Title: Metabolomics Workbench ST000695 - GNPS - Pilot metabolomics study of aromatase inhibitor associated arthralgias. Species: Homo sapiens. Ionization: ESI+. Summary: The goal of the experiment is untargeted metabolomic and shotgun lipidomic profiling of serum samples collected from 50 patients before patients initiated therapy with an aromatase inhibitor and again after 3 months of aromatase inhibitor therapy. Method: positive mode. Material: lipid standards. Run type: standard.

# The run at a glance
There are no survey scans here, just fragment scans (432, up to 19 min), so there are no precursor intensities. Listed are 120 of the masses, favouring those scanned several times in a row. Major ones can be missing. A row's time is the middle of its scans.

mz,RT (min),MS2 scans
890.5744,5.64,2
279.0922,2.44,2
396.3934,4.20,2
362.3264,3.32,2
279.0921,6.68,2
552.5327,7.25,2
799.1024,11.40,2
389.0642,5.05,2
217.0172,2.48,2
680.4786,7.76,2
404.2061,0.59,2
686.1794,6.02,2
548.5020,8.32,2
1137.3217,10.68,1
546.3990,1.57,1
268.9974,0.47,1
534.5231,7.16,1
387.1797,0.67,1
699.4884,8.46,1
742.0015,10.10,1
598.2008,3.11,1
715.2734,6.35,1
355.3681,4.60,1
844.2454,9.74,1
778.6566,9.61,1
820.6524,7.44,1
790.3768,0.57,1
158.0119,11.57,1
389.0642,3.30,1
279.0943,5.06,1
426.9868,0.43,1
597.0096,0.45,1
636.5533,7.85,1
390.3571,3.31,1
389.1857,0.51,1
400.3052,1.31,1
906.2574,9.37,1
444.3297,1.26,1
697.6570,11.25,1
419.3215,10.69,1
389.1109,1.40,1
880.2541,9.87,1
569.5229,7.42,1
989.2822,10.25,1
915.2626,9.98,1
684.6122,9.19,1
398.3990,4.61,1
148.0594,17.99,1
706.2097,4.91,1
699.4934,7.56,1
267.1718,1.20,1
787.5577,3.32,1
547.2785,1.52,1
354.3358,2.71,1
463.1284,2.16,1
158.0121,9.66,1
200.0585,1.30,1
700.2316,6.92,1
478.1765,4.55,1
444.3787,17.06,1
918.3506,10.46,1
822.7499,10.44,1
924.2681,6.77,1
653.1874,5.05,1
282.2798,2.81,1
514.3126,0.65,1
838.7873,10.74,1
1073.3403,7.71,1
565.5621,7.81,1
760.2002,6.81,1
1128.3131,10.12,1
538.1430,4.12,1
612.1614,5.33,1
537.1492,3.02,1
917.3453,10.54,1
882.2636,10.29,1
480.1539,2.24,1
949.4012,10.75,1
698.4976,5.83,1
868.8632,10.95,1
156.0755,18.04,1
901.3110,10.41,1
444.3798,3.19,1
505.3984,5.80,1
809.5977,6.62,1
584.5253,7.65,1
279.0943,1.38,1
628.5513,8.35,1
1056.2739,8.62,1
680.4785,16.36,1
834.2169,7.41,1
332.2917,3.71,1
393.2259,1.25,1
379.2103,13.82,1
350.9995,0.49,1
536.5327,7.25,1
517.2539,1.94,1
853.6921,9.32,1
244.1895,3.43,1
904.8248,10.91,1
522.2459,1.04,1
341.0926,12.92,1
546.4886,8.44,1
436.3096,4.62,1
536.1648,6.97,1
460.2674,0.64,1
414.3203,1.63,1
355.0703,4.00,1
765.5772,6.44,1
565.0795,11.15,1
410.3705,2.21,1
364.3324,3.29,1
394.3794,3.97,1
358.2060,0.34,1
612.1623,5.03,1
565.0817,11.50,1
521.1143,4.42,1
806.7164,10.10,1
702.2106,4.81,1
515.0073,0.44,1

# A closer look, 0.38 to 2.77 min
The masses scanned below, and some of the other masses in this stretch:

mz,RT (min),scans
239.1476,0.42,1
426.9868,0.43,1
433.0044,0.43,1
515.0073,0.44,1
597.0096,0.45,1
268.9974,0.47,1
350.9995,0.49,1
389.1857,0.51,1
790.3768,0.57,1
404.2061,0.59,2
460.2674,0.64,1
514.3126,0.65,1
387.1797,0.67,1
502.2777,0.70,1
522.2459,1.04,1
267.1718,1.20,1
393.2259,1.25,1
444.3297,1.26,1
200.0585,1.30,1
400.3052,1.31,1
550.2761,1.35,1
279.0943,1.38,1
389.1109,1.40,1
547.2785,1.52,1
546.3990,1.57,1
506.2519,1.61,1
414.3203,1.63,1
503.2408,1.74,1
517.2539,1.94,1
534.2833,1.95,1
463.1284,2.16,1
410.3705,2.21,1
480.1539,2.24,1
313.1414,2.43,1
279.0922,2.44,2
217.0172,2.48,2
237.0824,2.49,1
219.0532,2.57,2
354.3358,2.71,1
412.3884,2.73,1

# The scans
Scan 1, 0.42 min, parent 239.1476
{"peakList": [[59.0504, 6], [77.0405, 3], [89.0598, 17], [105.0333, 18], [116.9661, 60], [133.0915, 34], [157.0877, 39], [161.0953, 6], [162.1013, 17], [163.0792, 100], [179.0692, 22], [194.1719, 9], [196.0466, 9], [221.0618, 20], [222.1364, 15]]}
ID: Small ions: 89.0598 C4H9O2+, 59.0504 C3H7O+. Often a marker: 89.0598 (polyethylene glycol unit); isomers are possible. No confident formula. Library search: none.

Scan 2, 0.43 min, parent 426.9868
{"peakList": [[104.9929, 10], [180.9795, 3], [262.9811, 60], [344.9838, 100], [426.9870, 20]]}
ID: Reads as inorganic or metal-containing ion.

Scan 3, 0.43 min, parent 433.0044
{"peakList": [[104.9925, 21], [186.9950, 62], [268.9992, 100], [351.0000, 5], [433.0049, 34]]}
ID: Probably not a sample metabolite as such: salt cluster ion, C10H15O10Na6+.

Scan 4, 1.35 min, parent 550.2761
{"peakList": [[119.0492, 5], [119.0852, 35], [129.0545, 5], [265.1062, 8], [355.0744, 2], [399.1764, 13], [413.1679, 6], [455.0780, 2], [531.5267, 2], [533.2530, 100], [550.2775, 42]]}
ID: Best ion formula, uncertain: C32H40NO7+.
Peak assignments:
  550.2775 C32H40NO7+ precursor
  533.2530 C32H37O7+ (NH3 lost)
  399.1764 C23H27O6+
  265.1062 C14H17O5+
  129.0545 C6H9O3+
  119.0852 C9H11+
  119.0492 C8H7O+

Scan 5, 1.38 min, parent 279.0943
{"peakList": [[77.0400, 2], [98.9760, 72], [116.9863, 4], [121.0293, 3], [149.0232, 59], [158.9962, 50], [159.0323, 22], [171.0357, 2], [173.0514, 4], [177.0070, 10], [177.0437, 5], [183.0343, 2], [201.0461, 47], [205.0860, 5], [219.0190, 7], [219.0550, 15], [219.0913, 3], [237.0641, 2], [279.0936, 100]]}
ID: The ion is C18H16OP+. Much of the strong signal is not assigned to this ion.

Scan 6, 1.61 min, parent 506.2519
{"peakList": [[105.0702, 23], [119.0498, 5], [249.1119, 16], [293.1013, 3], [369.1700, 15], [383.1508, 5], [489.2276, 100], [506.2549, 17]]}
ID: Best ion formula, uncertain: C30H36NO6+.
Peak assignments:
  506.2549 C30H36NO6+ precursor
  489.2276 C30H33O6+ (NH3 lost)
  383.1508 C22H23O6+
  369.1700 C22H25O5+
  249.1119 C14H17O4+
  119.0498 C8H7O+
  105.0702 C8H9+

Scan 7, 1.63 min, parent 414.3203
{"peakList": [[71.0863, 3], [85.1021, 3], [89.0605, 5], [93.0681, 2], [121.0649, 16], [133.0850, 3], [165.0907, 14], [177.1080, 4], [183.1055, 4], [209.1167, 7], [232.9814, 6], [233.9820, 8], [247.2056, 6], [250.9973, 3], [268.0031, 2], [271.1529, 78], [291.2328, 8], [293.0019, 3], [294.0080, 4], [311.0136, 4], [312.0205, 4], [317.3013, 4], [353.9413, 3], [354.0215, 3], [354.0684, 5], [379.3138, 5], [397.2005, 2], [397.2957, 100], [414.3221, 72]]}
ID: Tentatively CCCCCCC(C)(C)c1ccc(OCCOCCOCCOCCO)cc1 or a related isomer (C23H40O5, [M+NH4]+).
Ranked candidates for C23H40O5 [M+NH4]+:
  CCCCCCC(C)(C)c1ccc(OCCOCCOCCOCCO)cc1 (43%)
  nonoxynol 4, CCCCCCCCCc1ccc(OCCOCCOCCOCCO)cc1 (14%)
  CCCCCC(C)(CC)c1ccc(OCCOCCOCCOCCO)cc1 (3%)
  not listed (40%)
Peak assignments:
  414.3221 C23H44NO5+ precursor
  397.2957 C23H41O5+ (NH3 lost)
  271.1529 C14H23O5+
  209.1167 C12H17O3+
  165.0907 C10H13O2+
  121.0649 C8H9O+

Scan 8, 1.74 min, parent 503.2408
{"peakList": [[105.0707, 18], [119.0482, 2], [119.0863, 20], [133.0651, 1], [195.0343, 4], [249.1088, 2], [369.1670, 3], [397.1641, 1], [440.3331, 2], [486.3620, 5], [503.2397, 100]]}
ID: Small ions: 119.0863 C9H11+, 105.0707 C8H9+. No confident formula. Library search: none.

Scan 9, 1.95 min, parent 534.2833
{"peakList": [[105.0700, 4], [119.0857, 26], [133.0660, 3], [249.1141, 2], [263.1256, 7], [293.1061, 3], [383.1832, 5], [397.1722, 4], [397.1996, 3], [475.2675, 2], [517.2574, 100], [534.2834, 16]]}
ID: Precursor loses NH3 to 517.2574. Small ions: 119.0857 C9H11+. Ranked ion formulas (unconfirmed): C30H39F3NO4+ 0.15; C25H45NO9P+ 0.14. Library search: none.

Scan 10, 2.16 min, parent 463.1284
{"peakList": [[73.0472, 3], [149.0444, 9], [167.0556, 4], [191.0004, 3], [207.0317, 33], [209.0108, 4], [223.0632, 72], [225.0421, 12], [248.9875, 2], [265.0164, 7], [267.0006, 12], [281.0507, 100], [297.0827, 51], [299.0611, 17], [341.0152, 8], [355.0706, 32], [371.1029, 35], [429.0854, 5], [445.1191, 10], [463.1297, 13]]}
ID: Precursor loses H2O to 445.1191. No confident formula. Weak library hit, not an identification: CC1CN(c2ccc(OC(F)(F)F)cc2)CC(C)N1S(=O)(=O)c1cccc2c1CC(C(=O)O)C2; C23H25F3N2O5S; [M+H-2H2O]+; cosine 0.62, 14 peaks.

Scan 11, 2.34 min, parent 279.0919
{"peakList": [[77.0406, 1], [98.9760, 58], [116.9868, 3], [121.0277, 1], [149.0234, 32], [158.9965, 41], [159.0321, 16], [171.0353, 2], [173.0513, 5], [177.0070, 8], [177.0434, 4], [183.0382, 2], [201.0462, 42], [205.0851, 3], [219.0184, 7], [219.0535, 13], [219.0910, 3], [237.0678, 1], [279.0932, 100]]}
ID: The ion is C18H16OP+. Much of the strong signal is not assigned to this ion.

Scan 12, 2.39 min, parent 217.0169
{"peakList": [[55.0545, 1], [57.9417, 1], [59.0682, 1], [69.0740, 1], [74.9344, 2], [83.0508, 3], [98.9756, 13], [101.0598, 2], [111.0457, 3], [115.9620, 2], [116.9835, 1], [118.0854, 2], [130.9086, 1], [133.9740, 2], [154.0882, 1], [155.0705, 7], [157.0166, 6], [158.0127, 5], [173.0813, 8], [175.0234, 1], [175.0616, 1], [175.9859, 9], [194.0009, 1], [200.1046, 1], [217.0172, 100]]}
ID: Small ions: 111.0457 C6H7O2+, 55.0545 C4H7+. No confident formula. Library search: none.

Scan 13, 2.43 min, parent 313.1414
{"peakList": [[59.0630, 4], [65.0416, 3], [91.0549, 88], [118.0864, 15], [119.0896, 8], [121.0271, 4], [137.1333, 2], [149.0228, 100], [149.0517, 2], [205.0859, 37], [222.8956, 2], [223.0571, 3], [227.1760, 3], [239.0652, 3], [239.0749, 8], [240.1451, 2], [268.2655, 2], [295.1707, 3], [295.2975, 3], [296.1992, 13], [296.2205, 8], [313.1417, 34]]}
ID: [M+H]+ of C19H20O4; probably Benzyl butyl phthalate, CCCCOC(=O)c1ccccc1C(=O)OCc1ccccc1 or a near isomer. This scan alone may not settle the call.
Peak assignments:
  313.1417 C19H21O4+ precursor
  205.0859 C12H13O3+
  149.0228 C8H5O3+
  91.0549 C7H7+

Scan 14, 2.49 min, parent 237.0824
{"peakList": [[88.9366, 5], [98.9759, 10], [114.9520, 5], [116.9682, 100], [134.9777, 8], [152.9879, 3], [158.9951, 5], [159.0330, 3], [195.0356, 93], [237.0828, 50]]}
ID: Reads as inorganic or metal-containing ion.

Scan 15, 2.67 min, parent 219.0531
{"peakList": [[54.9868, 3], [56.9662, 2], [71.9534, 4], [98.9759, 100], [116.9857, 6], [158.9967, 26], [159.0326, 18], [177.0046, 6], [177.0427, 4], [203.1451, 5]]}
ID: Reads as metal adduct ion.

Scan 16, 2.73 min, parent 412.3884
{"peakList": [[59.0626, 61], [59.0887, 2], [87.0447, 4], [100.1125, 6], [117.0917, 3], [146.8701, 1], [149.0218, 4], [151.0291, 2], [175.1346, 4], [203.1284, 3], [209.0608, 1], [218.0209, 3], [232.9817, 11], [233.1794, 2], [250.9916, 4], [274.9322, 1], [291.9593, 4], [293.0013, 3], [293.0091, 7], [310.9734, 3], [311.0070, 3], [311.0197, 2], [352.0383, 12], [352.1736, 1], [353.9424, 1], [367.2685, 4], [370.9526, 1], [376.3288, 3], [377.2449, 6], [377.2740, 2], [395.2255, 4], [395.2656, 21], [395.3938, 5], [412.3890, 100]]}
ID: Small ions: 100.1125 C6H14N+, 87.0447 C4H7O2+. No confident formula. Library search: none.

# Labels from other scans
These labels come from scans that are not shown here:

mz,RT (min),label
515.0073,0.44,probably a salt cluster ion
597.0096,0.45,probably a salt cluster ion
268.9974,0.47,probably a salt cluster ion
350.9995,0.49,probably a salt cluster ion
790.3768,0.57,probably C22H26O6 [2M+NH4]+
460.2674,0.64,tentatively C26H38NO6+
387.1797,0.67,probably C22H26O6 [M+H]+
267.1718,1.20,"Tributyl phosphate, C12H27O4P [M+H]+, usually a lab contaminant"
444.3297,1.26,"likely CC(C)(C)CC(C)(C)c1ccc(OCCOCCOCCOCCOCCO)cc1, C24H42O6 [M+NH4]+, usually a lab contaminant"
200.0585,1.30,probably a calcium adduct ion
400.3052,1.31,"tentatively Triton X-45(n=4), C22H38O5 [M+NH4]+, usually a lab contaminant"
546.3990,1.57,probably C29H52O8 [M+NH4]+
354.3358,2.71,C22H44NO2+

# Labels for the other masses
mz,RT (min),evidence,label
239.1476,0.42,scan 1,unknown
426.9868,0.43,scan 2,probably an inorganic or metal-containing ion
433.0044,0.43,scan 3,probably a salt cluster ion
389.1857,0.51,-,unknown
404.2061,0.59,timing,probably [M+NH4]+ of the molecule that gives 387.1797 (C22H26O6)
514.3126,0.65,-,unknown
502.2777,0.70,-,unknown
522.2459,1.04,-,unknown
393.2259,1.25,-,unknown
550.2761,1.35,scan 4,tentatively C32H40NO7+
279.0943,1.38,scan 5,probably C18H16OP+ (the spectrum may be mixed)
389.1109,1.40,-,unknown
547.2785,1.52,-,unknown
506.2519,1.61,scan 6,tentatively C30H36NO6+
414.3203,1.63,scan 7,"tentatively CCCCCCC(C)(C)c1ccc(OCCOCCOCCOCCO)cc1 or an isomer, C23H40O5 [M+NH4]+, usually a lab contaminant"
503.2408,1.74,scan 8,unknown
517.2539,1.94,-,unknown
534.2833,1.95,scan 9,unknown
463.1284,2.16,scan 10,unknown
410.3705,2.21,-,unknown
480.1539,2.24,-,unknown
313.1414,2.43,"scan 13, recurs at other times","likely Benzyl butyl phthalate or an isomer, C19H20O4 [M+H]+, usually a lab contaminant (perhaps background, or a peak's tail)"
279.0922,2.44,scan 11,probably C18H16OP+ (the spectrum may be mixed)
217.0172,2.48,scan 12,unknown
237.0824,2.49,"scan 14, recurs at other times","probably an inorganic or metal-containing ion (perhaps background, or a peak's tail)"
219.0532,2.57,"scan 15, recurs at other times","probably a metal adduct ion (perhaps background, or a peak's tail)"
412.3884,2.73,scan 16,unknown

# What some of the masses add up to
- At 0.67 min, 2 masses probably come from one molecule, C22H26O6: 387.1797 [M+H]+ and 404.2061 [M+NH4]+.